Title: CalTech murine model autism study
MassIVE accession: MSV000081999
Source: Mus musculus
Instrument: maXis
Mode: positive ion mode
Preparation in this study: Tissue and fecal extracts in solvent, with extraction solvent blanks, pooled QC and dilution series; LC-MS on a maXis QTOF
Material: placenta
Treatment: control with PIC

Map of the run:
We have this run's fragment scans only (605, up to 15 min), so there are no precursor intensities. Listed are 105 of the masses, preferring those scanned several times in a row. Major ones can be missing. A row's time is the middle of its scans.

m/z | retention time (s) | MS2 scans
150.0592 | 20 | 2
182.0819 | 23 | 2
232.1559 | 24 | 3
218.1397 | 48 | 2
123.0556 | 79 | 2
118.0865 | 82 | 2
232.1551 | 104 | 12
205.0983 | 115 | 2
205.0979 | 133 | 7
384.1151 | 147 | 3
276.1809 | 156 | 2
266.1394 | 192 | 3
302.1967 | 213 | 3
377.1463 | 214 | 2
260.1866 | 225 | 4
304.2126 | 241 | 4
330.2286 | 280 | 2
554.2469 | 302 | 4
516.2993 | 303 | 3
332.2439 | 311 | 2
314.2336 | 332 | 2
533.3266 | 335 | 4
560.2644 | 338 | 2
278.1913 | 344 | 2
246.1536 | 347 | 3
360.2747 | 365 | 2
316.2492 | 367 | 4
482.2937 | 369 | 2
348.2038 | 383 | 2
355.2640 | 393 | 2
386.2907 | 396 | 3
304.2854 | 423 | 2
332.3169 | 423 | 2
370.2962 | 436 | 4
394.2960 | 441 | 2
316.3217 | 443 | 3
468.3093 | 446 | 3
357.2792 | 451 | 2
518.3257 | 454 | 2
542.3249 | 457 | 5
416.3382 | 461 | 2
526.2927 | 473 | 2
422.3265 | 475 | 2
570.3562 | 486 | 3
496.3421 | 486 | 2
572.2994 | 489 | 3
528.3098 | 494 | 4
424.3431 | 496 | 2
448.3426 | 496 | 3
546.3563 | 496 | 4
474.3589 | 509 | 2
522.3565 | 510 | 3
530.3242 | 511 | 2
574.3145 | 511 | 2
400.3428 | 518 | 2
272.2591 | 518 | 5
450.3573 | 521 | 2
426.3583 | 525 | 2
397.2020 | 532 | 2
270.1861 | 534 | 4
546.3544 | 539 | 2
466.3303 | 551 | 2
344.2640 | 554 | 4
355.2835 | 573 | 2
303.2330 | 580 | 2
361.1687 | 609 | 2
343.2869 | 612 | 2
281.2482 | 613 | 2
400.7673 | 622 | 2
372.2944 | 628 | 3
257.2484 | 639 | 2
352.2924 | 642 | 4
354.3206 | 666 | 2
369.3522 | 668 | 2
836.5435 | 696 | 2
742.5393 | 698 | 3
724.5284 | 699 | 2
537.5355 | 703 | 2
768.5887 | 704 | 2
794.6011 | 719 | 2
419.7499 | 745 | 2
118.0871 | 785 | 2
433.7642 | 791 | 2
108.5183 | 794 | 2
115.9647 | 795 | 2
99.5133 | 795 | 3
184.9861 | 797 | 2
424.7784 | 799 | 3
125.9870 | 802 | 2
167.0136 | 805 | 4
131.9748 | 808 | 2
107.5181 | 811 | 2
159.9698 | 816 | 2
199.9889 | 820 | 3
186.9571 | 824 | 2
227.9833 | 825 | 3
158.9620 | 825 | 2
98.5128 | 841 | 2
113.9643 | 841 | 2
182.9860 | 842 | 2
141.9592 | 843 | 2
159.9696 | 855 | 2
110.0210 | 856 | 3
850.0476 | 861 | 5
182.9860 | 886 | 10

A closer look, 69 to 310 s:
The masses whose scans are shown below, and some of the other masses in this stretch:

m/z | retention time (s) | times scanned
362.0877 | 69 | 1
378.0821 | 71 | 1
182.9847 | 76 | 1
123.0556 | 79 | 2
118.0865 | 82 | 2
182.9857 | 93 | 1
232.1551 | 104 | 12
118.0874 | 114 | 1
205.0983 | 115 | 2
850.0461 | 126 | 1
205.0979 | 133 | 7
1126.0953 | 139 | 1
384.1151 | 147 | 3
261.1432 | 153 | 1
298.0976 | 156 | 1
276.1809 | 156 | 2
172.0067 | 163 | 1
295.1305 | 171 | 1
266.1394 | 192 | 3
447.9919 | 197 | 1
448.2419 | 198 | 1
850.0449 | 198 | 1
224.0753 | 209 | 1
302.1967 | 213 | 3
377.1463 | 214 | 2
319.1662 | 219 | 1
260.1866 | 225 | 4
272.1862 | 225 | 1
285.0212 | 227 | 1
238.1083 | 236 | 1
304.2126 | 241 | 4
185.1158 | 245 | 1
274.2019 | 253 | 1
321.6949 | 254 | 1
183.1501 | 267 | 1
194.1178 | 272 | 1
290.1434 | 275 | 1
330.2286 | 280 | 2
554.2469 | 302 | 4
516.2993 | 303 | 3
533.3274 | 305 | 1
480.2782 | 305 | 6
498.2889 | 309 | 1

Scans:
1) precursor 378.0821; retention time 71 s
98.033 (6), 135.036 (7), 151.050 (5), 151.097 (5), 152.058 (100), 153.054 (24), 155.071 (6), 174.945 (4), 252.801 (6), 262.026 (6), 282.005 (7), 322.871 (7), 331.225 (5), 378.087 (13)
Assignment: Not annotated.

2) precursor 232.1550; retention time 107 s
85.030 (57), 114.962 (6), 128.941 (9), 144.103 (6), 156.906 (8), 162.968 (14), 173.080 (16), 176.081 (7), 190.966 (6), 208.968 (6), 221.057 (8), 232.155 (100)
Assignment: Lipid: CAR 4:0 (C11H21NO4, [M+H]+). Branching and the place of the chain on the backbone are not determined.
Peak formulas, by exact mass: 232.155 precursor; 144.103 C7H14NO2+ (C4H8O2 lost); 85.030 C4H5O2+

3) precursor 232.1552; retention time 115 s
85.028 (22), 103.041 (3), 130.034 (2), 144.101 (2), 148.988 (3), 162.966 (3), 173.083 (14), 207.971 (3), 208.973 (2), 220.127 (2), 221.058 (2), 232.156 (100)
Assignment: [M+H]+ of CAR 4:0, C11H21NO4 (rule-based lipid annotation).
Peak formulas, by exact mass: 232.156 precursor; 85.028 C4H5O2+

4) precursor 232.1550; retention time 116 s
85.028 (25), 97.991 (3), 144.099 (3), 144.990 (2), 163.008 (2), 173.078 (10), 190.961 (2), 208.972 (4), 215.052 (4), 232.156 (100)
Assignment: Composition C11H22NO4+; not identified further. Class: Fatty Acyls.
Peak formulas, by exact mass: 232.156 precursor; 85.028 C4H5O2+

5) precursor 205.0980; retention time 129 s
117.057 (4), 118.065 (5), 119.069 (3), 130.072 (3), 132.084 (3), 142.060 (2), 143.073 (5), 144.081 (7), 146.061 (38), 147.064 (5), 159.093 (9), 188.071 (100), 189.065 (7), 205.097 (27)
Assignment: [M+H]+, C11H12N2O2, NC(Cc1c[nH]c2ccccc12)C(=O)O, Tryptophan [level 2] The isomer O=C(O)CNCc1c[nH]c2ccccc12 fits about as well.
Peak formulas, by exact mass: 205.097 precursor; 188.071 C11H10NO2+ (NH3 lost); 146.061 C9H8NO+ (C2H5NO lost); 144.081 C10H10N+ (CH3NO2 lost); 118.065 C8H8N+ (C3H5NO2 lost)

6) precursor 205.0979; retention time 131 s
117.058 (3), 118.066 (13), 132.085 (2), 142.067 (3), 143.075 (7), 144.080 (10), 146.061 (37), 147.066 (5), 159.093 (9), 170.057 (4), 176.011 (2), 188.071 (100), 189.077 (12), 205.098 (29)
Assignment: [M+H]+, C11H12N2O2, NC(Cc1c[nH]c2ccccc12)C(=O)O, Tryptophan [level 2] Ambiguous: O=C(O)CNCc1c[nH]c2ccccc12 fits too.
Peak formulas, by exact mass: 205.098 precursor; 188.071 C11H10NO2+ (NH3 lost); 159.093 C10H11N2+ (CH2O2 lost); 146.061 C9H8NO+ (C2H5NO lost); 118.066 C8H8N+ (C3H5NO2 lost)

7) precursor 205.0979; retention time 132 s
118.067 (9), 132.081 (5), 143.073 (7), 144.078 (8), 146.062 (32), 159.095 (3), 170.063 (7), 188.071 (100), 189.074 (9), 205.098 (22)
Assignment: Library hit: Tryptophan; C11H12N2O2; [M+H]+; NC(Cc1c[nH]c2ccccc12)C(=O)O. The spectrum does not separate it from O=C(O)CNCc1c[nH]c2ccccc12.
Peak formulas, by exact mass: 205.098 precursor; 188.071 C11H10NO2+ (NH3 lost); 132.081 C9H10N+ (C2H3NO2 lost)

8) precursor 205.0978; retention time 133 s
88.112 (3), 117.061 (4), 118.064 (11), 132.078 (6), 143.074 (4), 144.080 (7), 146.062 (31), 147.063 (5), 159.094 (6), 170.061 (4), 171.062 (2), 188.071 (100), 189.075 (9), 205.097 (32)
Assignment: Neutral formula C11H12N2O2 ([M+H]+); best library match Tryptophan, SMILES NC(Cc1c[nH]c2ccccc12)C(=O)O. Could also be O=C(O)CNCc1c[nH]c2ccccc12.
Peak formulas, by exact mass: 205.097 precursor; 188.071 C11H10NO2+ (NH3 lost); 170.061 C11H8NO+ (H2O + NH3 lost)

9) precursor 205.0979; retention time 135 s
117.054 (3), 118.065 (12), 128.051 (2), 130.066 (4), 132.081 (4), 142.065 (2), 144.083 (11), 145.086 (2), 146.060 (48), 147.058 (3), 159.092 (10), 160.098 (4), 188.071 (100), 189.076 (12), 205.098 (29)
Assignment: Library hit: Tryptophan; C11H12N2O2; [M+H]+; NC(Cc1c[nH]c2ccccc12)C(=O)O. Could also be O=C(O)CNCc1c[nH]c2ccccc12.
Peak formulas, by exact mass: 205.098 precursor; 188.071 C11H10NO2+ (NH3 lost); 159.092 C10H11N2+ (CH2O2 lost); 146.060 C9H8NO+ (C2H5NO lost); 142.065 C10H8N+ (CH5NO2 lost); 132.081 C9H10N+ (C2H3NO2 lost); 130.066 C9H8N+ (C2H5NO2 lost); 118.065 C8H8N+ (C3H5NO2 lost)

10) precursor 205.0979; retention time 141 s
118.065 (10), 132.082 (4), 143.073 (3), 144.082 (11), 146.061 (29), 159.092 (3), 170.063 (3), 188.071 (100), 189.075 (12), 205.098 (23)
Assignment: C11H12N2O2, seen as [M+H]+. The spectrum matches Tryptophan, NC(Cc1c[nH]c2ccccc12)C(=O)O (MSI level 2). Ambiguous: O=C(O)CNCc1c[nH]c2ccccc12 fits too.
Peak formulas, by exact mass: 205.098 precursor; 188.071 C11H10NO2+ (NH3 lost); 159.092 C10H11N2+ (CH2O2 lost); 146.061 C9H8NO+ (C2H5NO lost); 144.082 C10H10N+ (CH3NO2 lost); 132.082 C9H10N+ (C2H3NO2 lost); 118.065 C8H8N+ (C3H5NO2 lost)

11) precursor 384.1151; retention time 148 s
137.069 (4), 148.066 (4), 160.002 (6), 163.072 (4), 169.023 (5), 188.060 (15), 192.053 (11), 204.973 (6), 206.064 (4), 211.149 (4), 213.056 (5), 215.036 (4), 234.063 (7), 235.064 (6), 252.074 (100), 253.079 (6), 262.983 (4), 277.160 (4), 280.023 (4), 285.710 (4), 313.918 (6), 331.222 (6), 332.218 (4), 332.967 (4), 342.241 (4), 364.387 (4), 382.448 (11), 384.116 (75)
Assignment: [M+H]+ of C14H17N5O8; best candidate, uncertain: S-N6-succinyladenosine, O=C(O)CC(Nc1ncnc2c1ncn2C1OC(CO)C(O)C1O)C(=O)O.
Peak formulas, by exact mass: 384.116 precursor; 252.074 C9H10N5O4+; 235.064 C13H7N4O+; 204.973 C4HN2O8+; 192.053 C7H6N5O2+
Possible structures for C14H17N5O8 [M+H]+ (probability): S-N6-succinyladenosine, O=C(O)CC(Nc1ncnc2c1ncn2C1OC(CO)C(O)C1O)C(=O)O, p=0.67; not listed, p=0.33

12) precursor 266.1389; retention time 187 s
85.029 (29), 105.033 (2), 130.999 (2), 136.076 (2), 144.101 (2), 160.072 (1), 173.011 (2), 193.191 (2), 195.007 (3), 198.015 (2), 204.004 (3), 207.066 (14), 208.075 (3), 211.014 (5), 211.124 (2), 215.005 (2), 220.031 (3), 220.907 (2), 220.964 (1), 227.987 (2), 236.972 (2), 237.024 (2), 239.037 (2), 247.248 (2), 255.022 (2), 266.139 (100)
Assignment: Composition C14H20NO4+; not identified further.
Peak formulas, by exact mass: 266.139 precursor; 207.066 C11H11O4+ (C3H9N lost); 136.076 C8H10NO+; 85.029 C4H5O2+

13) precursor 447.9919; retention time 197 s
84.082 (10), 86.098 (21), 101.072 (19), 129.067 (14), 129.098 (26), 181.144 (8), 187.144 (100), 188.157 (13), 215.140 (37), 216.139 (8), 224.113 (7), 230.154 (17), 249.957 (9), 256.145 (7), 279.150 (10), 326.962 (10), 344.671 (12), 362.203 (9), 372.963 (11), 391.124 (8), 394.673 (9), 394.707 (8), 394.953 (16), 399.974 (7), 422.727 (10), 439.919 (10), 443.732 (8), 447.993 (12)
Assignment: Fragments with one fitting formula: 101.072 C4H9N2O+, 84.082 C5H10N+.

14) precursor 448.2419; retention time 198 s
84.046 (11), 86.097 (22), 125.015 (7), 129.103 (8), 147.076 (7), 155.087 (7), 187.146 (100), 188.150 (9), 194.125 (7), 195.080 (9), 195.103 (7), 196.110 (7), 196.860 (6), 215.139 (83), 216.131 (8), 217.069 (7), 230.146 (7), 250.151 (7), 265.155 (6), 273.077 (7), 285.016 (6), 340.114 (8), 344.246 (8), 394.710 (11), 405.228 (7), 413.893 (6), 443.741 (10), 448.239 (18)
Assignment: Fragments with one fitting formula: 155.087 C12H11+, 147.076 C5H11N2O3+, 129.103 C6H13N2O+, 86.097 C5H12N+.

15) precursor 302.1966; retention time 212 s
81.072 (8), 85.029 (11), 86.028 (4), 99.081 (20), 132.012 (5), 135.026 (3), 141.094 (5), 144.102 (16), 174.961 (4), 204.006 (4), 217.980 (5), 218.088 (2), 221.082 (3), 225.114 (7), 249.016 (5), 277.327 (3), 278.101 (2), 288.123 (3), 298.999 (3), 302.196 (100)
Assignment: Fragments are those of a acylcarnitine. Mass fits CAR 8:1;O, C15H27NO5, as [M+H]+.
Peak formulas, by exact mass: 302.196 precursor; 225.114 C12H17O4+; 144.102 C7H14NO2+; 99.081 C6H11O+; 85.029 C4H5O2+

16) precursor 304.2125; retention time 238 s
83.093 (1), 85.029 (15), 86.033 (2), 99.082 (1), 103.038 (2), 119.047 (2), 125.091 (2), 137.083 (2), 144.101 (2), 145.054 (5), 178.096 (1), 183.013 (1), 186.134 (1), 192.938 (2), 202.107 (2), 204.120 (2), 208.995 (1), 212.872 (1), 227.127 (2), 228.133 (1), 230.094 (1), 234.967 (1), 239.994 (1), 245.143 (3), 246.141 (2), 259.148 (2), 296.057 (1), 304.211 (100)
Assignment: Level 3: CAR 8:0;O | C15H29NO5 | [M+H]+.
Peak formulas, by exact mass: 304.211 precursor; 202.107 C9H16NO4+; 99.082 C6H11O+; 85.029 C4H5O2+

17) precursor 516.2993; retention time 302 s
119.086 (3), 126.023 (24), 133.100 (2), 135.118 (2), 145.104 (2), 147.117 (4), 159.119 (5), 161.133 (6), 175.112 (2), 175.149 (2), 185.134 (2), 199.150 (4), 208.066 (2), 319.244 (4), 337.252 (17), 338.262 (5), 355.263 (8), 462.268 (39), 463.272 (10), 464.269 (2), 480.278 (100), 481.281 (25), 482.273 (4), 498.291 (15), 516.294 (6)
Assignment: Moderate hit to taurohyocholic acid, N(CCS(=O)(=O)O)C(=O)CCC(C)C1CCC2C3C(O)C(O)C4CC(O)CCC4(C)C3CCC12C; C26H45NO7S as [M+H]+. The formula is firmer than the structure.
Peak formulas, by exact mass: 498.291 C26H44NO6S+ (H2O lost); 480.278 C26H42NO5S+ (2 H2O lost); 464.269 C22H42NO7S+ (C4H4 lost); 462.268 C26H40NO4S+ (3 H2O lost); 355.263 C24H35O2+; 319.244 C24H31+; 126.023 C2H8NO3S+

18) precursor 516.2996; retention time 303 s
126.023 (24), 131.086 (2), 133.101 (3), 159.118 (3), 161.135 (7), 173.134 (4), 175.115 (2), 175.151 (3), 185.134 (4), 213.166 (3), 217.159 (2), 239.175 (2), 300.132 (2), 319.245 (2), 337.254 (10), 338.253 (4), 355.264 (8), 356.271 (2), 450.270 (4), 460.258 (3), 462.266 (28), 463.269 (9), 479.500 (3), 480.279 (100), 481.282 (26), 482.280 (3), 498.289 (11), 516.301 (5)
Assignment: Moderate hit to taurohyocholic acid, CC(CCC(=O)NCCS(=O)(=O)O)C1CCC2C3C(O)C(O)C4CC(O)CCC4(C)C3CCC12C; C26H45NO7S as [M+H]+. The formula is firmer than the structure.
Peak formulas, by exact mass: 516.301 precursor; 498.289 C26H44NO6S+ (H2O lost); 480.279 C26H42NO5S+ (2 H2O lost); 450.270 C25H40NO4S+; 355.264 C24H35O2+; 337.254 C24H33O+; 126.023 C2H8NO3S+

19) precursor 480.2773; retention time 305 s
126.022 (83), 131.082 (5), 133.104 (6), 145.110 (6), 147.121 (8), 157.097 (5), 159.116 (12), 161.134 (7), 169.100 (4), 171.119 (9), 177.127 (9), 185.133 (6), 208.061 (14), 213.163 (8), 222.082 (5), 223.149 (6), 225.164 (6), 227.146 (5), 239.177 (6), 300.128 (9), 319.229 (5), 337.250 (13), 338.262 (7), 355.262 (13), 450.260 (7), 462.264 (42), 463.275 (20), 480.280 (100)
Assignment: Elutes with scan 17, and together they fit one molecule, C26H45NO7S, as [M+H]+ there and [M+H-2H2O]+ here. So this ion is probably C26H42NO5S+.
Peak formulas, by exact mass: 480.280 precursor; 463.275 C26H41NO4S+•; 355.262 C24H35O2+; 319.229 C20H31O3+; 300.128 C14H22NO4S+; 227.146 C13H23OS+; 225.164 C17H21+; 223.149 C17H19+; 213.163 C16H21+; 208.061 C10H10NO4+; 185.133 C14H17+; 177.127 C12H17O+; 159.116 C12H15+; 147.121 C8H19S+; 126.022 C2H8NO3S+

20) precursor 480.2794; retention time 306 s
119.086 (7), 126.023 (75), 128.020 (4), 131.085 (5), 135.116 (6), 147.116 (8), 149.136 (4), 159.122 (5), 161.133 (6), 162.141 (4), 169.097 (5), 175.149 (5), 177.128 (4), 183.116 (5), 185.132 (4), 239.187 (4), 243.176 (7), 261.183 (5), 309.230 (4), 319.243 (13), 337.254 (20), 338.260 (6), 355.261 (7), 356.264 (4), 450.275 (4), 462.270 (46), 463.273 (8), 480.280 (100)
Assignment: Elutes with scan 17, and together they fit one molecule, C26H45NO7S, as [M+H]+ there and [M+H-2H2O]+ here. That would make the ion C26H42NO5S+.
Peak formulas, by exact mass: 480.280 precursor; 462.270 C26H40NO4S+ (H2O lost); 356.264 C20H38NO2S+; 337.254 C24H33O+; 319.243 C24H31+; 243.176 C17H23O+; 185.132 C14H17+; 177.128 C12H17O+; 175.149 C13H19+; 161.133 C12H17+; 159.122 C9H19S+; 147.116 C11H15+; 126.023 C2H8NO3S+; 119.086 C9H11+

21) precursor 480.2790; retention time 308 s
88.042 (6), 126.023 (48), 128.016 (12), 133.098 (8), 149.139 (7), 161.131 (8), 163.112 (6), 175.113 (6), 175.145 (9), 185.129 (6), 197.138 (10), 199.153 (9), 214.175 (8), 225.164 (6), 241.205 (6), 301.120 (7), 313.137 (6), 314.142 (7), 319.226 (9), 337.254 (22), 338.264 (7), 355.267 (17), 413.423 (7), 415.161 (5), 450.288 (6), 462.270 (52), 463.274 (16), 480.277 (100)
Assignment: Elutes with scan 17, and together they fit one molecule, C26H45NO7S, as [M+H]+ there and [M+H-2H2O]+ here. So this ion is probably C26H42NO5S+.
Peak formulas, by exact mass: 480.277 precursor; 462.270 C26H40NO4S+ (H2O lost); 337.254 C24H33O+; 319.226 C20H31O3+; 314.142 C15H24NO4S+; 313.137 C15H23NO4S+•; 225.164 C17H21+; 199.153 C12H23S+; 197.138 C12H21S+; 175.113 C12H15O+; 163.112 C11H15O+; 128.016 C5H6NOS+; 126.023 C2H8NO3S+

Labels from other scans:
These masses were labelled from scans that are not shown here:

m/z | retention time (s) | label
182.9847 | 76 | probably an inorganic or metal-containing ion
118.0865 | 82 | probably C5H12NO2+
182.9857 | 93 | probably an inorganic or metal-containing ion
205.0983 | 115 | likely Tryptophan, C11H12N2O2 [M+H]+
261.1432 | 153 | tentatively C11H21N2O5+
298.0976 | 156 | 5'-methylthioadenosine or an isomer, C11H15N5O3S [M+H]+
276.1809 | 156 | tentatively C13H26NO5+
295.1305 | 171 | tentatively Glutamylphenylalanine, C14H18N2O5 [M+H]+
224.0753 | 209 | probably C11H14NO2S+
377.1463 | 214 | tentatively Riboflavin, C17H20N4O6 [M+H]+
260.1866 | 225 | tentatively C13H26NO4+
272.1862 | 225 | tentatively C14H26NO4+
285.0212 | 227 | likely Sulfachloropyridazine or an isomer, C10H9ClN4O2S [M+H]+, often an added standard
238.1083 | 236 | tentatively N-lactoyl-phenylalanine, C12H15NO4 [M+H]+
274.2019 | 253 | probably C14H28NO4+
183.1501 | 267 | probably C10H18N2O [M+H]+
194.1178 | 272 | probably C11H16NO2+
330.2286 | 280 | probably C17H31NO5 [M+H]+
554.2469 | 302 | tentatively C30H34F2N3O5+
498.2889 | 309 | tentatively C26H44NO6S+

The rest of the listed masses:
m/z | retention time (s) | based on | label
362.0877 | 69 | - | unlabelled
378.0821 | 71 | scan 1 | unlabelled
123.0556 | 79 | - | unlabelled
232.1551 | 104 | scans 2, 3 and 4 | CAR 4:0, C11H21NO4 [M+H]+
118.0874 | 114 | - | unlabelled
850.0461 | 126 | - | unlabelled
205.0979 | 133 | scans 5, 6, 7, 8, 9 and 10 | putatively Tryptophan or an isomer, C11H12N2O2 [M+H]+
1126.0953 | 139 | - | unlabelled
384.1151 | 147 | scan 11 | tentatively S-N6-succinyladenosine, C14H17N5O8 [M+H]+
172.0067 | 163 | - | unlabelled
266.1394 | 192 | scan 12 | C14H20NO4+
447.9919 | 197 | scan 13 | unlabelled
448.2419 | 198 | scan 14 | unlabelled
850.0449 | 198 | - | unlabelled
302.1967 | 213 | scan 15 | CAR 8:1;O, C15H27NO5 [M+H]+
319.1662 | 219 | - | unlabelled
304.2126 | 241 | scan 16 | CAR 8:0;O, C15H29NO5 [M+H]+
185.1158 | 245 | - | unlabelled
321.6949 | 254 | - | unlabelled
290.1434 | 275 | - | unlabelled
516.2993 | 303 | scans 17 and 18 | tentatively taurohyocholic acid or an isomer, C26H45NO7S [M+H]+
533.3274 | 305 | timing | probably [M+NH4]+ of the molecule that gives 516.2993 (tentatively taurohyocholic acid or an isomer)
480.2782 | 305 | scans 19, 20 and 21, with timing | probably [M+H-2H2O]+ of the molecule that gives 516.2993 (tentatively taurohyocholic acid or an isomer)

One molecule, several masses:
- At 303 s, 3 masses probably come from one molecule, tentatively taurohyocholic acid or an isomer (C26H45NO7S): 516.2993 [M+H]+, 533.3274 [M+NH4]+ and 480.2782 [M+H-2H2O]+.